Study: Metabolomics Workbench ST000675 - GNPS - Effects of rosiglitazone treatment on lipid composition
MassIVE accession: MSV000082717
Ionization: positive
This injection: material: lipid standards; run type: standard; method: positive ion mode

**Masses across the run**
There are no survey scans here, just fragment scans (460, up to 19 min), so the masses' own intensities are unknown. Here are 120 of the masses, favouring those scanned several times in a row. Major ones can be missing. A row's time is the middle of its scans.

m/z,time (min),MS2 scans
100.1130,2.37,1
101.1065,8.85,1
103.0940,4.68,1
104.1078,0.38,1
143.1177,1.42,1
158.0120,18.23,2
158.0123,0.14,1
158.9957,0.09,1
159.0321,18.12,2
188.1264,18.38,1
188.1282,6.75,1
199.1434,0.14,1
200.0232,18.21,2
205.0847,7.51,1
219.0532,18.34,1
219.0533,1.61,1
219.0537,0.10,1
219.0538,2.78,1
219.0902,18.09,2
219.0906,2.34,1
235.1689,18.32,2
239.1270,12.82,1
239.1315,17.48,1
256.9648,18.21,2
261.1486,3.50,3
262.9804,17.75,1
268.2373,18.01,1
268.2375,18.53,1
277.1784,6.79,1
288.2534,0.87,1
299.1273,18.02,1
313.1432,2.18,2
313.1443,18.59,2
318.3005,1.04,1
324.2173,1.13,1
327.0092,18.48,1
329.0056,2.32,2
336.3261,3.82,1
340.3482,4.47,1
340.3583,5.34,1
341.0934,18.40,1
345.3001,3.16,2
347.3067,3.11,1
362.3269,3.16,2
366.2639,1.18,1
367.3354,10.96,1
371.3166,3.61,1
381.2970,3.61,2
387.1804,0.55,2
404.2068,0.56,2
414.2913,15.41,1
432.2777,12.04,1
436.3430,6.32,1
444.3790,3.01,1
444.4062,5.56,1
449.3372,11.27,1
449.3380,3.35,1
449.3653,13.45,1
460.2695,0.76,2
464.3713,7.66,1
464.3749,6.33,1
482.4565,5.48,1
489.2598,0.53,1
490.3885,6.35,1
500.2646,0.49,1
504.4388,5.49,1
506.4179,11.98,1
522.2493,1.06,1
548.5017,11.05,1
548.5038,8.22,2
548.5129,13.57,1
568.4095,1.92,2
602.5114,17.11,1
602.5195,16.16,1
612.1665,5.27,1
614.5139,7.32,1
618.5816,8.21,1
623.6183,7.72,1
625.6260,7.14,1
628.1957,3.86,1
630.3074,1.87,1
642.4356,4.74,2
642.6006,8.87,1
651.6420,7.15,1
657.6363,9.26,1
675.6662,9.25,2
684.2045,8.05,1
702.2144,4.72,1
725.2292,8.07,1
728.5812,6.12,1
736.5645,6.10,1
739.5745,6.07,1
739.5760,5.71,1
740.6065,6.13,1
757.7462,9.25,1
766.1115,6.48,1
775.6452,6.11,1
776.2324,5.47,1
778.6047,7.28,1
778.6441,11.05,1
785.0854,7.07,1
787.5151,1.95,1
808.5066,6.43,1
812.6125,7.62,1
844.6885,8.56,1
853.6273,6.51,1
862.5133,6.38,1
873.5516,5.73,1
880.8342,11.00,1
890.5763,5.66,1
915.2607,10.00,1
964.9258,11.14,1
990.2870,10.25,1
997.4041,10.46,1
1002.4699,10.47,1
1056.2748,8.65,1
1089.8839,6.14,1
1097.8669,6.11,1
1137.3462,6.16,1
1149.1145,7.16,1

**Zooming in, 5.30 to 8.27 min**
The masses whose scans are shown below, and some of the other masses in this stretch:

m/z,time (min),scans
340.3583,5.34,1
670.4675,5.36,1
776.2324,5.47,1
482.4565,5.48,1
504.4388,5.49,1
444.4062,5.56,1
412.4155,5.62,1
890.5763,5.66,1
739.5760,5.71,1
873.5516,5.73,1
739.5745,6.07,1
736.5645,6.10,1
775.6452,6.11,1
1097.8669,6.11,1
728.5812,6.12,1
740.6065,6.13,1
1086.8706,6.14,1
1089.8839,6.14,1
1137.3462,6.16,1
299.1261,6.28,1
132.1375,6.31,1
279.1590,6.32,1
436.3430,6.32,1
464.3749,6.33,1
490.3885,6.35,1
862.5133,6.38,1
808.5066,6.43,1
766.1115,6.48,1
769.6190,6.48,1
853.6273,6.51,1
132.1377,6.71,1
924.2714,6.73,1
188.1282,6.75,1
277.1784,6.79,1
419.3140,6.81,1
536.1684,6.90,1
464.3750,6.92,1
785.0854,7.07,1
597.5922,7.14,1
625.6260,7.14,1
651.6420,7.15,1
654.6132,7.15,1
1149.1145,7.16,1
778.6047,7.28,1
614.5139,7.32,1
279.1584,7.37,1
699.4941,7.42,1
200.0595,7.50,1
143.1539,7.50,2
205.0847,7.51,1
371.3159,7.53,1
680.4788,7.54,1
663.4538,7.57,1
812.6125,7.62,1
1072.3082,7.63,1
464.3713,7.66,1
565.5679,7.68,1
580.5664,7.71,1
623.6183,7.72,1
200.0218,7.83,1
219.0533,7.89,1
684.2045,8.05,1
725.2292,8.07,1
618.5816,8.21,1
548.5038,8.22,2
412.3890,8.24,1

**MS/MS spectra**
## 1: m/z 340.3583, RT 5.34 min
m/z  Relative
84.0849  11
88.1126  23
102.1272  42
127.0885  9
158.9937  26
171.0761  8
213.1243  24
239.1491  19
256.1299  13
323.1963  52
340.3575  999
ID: Low-mass fragments fit 102.1272 C6H16N+, 88.1126 C5H14N+.

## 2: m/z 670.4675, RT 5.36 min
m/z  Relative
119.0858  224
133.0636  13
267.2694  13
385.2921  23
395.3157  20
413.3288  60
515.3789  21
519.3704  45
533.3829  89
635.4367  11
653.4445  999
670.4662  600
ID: Likely formula C40H60O7 ([M+NH4]+, ion C40H64NO7+). Estimated probability 0.79.
Fragment ions: m/z 670.4662 precursor; m/z 653.4445 C40H61O7+ (loss of NH3); m/z 533.3829 C32H53O6+; m/z 519.3704 C31H51O6+; m/z 413.3288 C24H45O5+; m/z 119.0858 C9H11+

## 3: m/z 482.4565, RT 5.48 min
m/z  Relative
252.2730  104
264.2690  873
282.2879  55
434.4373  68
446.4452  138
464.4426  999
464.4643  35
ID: Tentatively the lipid Cer 30:1;O2 (C30H59NO3, [M+H]+). Estimated probability 0.63.
Fragment ions: m/z 464.4426 C30H58NO2+ (loss of H2O); m/z 434.4373 C29H56NO+ (loss of CH4O2); m/z 264.2690 C18H34N+

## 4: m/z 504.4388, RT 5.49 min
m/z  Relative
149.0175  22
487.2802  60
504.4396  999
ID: Appears at about the same time as scan 3, and together they fit one molecule, C30H59NO3, as [M+H]+ there and [M+Na]+ here. So this ion is probably C30H59NNaO3+.

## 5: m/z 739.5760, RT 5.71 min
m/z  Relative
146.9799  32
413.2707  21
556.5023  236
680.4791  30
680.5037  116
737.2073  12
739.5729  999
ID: Likely formula C40H81N2O6P ([M+Na]+, ion C40H81N2NaO6P+). Estimated probability 0.86. Likely class: Sphingolipids.
Fragment ions: m/z 739.5729 precursor; m/z 680.5037 C37H72NNaO6P+ (loss of C3H9N)

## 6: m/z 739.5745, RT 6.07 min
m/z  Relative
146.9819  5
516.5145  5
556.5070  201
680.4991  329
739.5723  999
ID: Likely formula C40H81N2O6P ([M+Na]+, ion C40H81N2NaO6P+). Estimated probability 0.89. Likely class: Sphingolipids.
Fragment ions: m/z 739.5723 precursor; m/z 680.4991 C37H72NNaO6P+ (loss of C3H9N)

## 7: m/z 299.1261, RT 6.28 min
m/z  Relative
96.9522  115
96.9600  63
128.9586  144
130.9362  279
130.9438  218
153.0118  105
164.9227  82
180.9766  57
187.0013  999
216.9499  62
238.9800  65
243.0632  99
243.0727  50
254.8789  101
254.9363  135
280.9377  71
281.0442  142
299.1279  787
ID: Likely formula C12H27O2PS2 ([M+H]+, ion C12H28O2PS2+). Estimated probability 0.88.
Structure candidates for C12H27O2PS2 [M+H]+, most likely first: 2-bis(butan-2-ylsulfanyl)phosphoryloxybutane, CCC(C)OP(=O)(SC(C)CC)SC(C)CC, p=0.34; CCC(C)SP(=S)(OCC(C)C)OCC(C)C, p=0.09; CC(C)COP(=O)(SCC(C)C)SCC(C)C, p=0.03; other, p=0.54
Fragment ions: m/z 299.1279 precursor; m/z 243.0632 C8H20O2PS2+ (loss of C4H8); m/z 187.0013 C4H12O2PS2+; m/z 96.9522 H2O2PS+

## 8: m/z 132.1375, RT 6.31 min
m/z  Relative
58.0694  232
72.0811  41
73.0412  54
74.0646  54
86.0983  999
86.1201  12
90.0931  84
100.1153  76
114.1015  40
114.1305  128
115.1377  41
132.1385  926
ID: Unknown.

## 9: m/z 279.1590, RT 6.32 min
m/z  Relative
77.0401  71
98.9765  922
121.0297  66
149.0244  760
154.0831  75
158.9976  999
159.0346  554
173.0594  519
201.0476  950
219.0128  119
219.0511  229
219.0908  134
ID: Reads as calcium adduct ion (CaC10H27N2O4+). Estimated probability 0.73.

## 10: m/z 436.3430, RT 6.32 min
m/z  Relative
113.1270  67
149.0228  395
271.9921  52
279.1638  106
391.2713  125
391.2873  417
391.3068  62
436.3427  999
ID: Likely formula C26H42O4 ([M+NH4]+, ion C26H46NO4+). Estimated probability 0.89. Likely class: Benzene and substituted derivatives.
Fragment ions: m/z 436.3427 precursor; m/z 391.2873 C24H39O4+ (loss of C2H7N); m/z 149.0228 C8H5O3+

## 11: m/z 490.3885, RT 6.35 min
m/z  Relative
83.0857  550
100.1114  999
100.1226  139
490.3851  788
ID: Ion formula probably C30H52NO4+. Estimated probability 0.71.
Fragment ions: m/z 490.3851 precursor; m/z 100.1114 C6H14N+; m/z 83.0857 C6H11+

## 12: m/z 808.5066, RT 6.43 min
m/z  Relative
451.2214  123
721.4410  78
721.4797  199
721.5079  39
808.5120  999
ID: Ion formula probably C42H76NNaO10P+. Another ion of the same compound would help confirm this. Estimated probability 0.70.

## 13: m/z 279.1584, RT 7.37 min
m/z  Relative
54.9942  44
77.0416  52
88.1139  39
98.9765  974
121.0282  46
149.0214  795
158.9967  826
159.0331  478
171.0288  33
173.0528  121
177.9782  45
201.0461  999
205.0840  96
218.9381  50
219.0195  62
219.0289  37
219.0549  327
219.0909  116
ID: Reads as calcium adduct ion (CaC10H27N2O4+). Estimated probability 0.73.

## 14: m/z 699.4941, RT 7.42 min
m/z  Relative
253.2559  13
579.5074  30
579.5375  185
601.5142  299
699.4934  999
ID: Likely the lipid PA 34:0 (C37H73O8P, [M+Na]+). Estimated probability 0.72.
Fragment ions: m/z 699.4934 precursor; m/z 601.5142 C37H70NaO4+ (loss of H3PO4); m/z 579.5375 C35H72NaO4+; m/z 579.5074 C33H72O5P+

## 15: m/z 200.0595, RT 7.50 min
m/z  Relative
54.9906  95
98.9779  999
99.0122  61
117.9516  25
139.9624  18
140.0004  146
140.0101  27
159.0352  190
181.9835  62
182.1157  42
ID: Reads as calcium adduct ion (CaC7H14NO3+). Estimated probability 0.58.

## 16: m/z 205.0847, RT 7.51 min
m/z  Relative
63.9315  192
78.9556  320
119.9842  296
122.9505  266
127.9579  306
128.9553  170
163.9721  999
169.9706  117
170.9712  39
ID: Likely inorganic or metal-containing ion. This scan alone may not settle the call. Estimated probability 0.78.

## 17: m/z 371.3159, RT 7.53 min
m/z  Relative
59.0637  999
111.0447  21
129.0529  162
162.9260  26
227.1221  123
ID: Ion formula probably C22H43O4+. This spectrum alone may not be enough to confirm it.

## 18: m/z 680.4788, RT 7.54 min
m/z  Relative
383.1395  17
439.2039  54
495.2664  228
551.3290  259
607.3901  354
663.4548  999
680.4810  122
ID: [M+NH4]+ of C42H63O4P, probably Tris(2,4-di-tert-butylphenyl)phosphate, CC(C)(C)c1ccc(OP(=O)(Oc2ccc(C(C)(C)C)cc2C(C)(C)C)Oc2ccc(C(C)(C)C)cc2C(C)(C)C)c(C(C)(C)C)c1. Estimated probability 0.73. Likely class: Organic phosphoric acids and derivatives.
Structure candidates for C42H63O4P [M+NH4]+, most likely first: Tris(2,4-di-tert-butylphenyl)phosphate, CC(C)(C)c1ccc(OP(=O)(Oc2ccc(C(C)(C)C)cc2C(C)(C)C)Oc2ccc(C(C)(C)C)cc2C(C)(C)C)c(C(C)(C)C)c1, p=0.73; tris(3,5-ditert-butylphenyl) phosphate, CC(C)(C)c1cc(OP(=O)(Oc2cc(C(C)(C)C)cc(C(C)(C)C)c2)Oc2cc(C(C)(C)C)cc(C(C)(C)C)c2)cc(C(C)(C)C)c1, p=0.04; other, p=0.23
Fragment ions: m/z 680.4810 precursor; m/z 663.4548 C42H64O4P+ (loss of NH3); m/z 607.3901 C38H56O4P+ (loss of C4H11N); m/z 551.3290 C34H48O4P+; m/z 495.2664 C30H40O4P+; m/z 439.2039 C26H32O4P+

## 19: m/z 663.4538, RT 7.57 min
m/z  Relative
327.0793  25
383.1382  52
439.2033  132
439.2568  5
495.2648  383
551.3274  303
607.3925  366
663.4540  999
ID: Comes out with scan 18, and the two masses fit one molecule, C42H63O4P, as [M+NH4]+ there and [M+H]+ here. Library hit: Tris(2,4-di-tert-butylphenyl)phosphate; C42H63O4P; [M+H]+; CC(C)(C)c1ccc(OP(=O)(Oc2ccc(C(C)(C)C)cc2C(C)(C)C)Oc2ccc(C(C)(C)C)cc2C(C)(C)C)c(C(C)(C)C)c1. (Organic acids and derivatives > Organic phosphoric acids and derivatives).
Fragment ions: m/z 663.4540 precursor; m/z 607.3925 C38H56O4P+ (loss of C4H8); m/z 551.3274 C34H48O4P+; m/z 495.2648 C30H40O4P+; m/z 439.2033 C26H32O4P+; m/z 383.1382 C22H24O4P+

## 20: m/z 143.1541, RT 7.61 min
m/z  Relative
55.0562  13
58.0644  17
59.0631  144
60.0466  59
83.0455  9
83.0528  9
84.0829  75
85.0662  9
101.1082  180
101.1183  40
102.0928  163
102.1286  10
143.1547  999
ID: Likely formula C8H18N2 ([M+H]+, ion C8H19N2+).

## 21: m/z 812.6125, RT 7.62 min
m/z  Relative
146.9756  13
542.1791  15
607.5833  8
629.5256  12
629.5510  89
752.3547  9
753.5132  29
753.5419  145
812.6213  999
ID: Ion formula probably C44H88NNaO8P+. Estimated probability 0.72.
Fragment ions: m/z 812.6213 precursor; m/z 753.5419 C41H79NaO8P+ (loss of C3H9N)

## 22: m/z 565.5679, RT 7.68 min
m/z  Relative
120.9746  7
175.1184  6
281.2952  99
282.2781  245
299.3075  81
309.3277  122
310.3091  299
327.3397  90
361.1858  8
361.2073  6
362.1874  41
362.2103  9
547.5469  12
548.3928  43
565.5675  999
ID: Likely N-[2-(hexadecanoylamino)ethyl]octadecanamide, CCCCCCCCCCCCCCCCCC(=O)NCCNC(=O)CCCCCCCCCCCCCCC or a close isomer (C36H72N2O2, [M+H]+). Estimated probability 0.72. Likely class: Fatty Acyls.
Fragment ions: m/z 565.5675 precursor; m/z 327.3397 C20H43N2O+; m/z 310.3091 C20H40NO+; m/z 309.3277 C20H41N2+; m/z 299.3075 C18H39N2O+; m/z 282.2781 C18H36NO+; m/z 281.2952 C18H37N2+

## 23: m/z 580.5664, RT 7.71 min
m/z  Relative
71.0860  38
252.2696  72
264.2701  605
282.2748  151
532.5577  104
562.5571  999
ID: Tentatively the lipid Cer 37:1;O2 (C37H73NO3, [M+H]+). Estimated probability 0.69.
Fragment ions: m/z 562.5571 C37H72NO2+ (loss of H2O); m/z 264.2701 C18H34N+; m/z 252.2696 C17H34N+

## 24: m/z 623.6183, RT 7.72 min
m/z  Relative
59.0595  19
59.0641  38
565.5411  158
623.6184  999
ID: Ion formula probably C41H83OS+. This scan alone may not settle the call. Estimated probability 0.70.
Fragment ions: m/z 623.6184 precursor; m/z 565.5411 C37H73OS+ (loss of C4H10)

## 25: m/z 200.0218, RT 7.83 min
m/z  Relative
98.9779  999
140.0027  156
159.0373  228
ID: Reads as calcium adduct ion (CaC6H10NO4+). Estimated probability 0.80.

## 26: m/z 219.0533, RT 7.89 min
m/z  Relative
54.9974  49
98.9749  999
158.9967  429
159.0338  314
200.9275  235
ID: Likely metal adduct ion. Estimated probability 0.60.

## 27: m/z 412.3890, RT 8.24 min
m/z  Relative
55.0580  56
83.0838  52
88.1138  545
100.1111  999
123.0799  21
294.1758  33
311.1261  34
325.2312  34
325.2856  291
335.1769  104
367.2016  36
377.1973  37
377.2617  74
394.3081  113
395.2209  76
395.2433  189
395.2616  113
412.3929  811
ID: Low-mass fragments fit 100.1111 C6H14N+, 88.1138 C5H14N+. Candidate ion formulas, none certain: C24H50N3O2+, score 0.20; C29H50N+, score 0.13.

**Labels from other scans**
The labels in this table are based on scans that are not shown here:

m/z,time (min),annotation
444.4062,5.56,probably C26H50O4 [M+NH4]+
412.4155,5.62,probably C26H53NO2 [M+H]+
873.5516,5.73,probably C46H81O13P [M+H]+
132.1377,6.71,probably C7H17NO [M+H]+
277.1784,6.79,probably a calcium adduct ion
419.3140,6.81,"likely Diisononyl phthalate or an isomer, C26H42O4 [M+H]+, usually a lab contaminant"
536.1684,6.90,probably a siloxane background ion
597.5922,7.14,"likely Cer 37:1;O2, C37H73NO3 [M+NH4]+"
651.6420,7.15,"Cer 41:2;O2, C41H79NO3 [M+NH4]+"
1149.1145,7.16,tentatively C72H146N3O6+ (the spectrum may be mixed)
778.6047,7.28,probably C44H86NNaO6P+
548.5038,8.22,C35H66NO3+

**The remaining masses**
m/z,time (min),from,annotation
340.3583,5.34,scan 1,unknown
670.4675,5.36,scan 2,probably C40H60O7 [M+NH4]+
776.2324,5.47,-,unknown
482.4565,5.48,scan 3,"tentatively Cer 30:1;O2, C30H59NO3 [M+H]+"
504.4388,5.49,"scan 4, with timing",probably [M+Na]+ of the molecule that gives 482.4565 (tentatively Cer 30:1;O2)
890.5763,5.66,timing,probably [M+NH4]+ of the molecule that gives 873.5516 (C46H81O13P)
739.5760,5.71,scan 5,probably C40H81N2O6P [M+Na]+
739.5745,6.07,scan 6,probably C40H81N2O6P [M+Na]+
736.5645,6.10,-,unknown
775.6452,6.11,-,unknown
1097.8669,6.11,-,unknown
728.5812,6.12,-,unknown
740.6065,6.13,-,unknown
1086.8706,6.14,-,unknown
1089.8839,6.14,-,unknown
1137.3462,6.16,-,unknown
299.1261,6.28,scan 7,probably C12H27O2PS2 [M+H]+
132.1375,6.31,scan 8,unknown
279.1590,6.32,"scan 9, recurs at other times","probably a calcium adduct ion (perhaps background, or a peak's tail)"
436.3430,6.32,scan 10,probably C26H42O4 [M+NH4]+
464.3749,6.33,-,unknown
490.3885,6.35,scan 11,tentatively C30H52NO4+
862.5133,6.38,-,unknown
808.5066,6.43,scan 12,tentatively C42H76NNaO10P+
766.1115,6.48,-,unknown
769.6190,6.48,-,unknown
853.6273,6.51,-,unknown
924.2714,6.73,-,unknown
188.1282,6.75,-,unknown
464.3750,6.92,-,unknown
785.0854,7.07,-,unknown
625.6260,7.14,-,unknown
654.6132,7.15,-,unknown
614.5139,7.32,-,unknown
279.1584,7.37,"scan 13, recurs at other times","probably a calcium adduct ion (perhaps background, or a peak's tail)"
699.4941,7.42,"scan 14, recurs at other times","likely PA 34:0, C37H73O8P [M+Na]+ (perhaps background, or a peak's tail)"
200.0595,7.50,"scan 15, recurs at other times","probably a calcium adduct ion (perhaps background, or a peak's tail)"
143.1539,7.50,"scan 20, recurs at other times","probably C8H18N2 [M+H]+ (perhaps background, or a peak's tail)"
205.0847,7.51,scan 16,probably an inorganic or metal-containing ion
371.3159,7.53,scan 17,tentatively C22H43O4+
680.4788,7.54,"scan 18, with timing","probably [M+NH4]+ of the molecule that gives 663.4538 (putatively Tris(2,4-di-tert-butylphenyl)phosphate), usually a lab contaminant"
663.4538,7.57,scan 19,"putatively Tris(2,4-di-tert-butylphenyl)phosphate, C42H63O4P [M+H]+, usually a lab contaminant"
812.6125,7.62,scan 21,tentatively C44H88NNaO8P+
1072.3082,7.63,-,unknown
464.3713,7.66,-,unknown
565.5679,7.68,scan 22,"likely N-[2-(hexadecanoylamino)ethyl]octadecanamide or an isomer, C36H72N2O2 [M+H]+, usually a lab contaminant"
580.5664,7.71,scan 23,"tentatively Cer 37:1;O2, C37H73NO3 [M+H]+"
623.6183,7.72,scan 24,tentatively C41H83OS+
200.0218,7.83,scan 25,probably a calcium adduct ion
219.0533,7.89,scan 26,probably a metal adduct ion
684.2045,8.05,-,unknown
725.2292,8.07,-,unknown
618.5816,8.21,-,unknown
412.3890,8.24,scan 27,unknown

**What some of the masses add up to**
- At 5.48 min, 2 masses probably come from one molecule, tentatively Cer 30:1;O2 (C30H59NO3): 482.4565 [M+H]+ and 504.4388 [M+Na]+.
- At 5.73 min, 2 masses probably come from one molecule, C46H81O13P: 873.5516 [M+H]+ and 890.5763 [M+NH4]+.
- At 7.57 min, 2 masses probably come from one molecule, putatively Tris(2,4-di-tert-butylphenyl)phosphate (C42H63O4P), usually a lab contaminant: 663.4538 [M+H]+ and 680.4788 [M+NH4]+.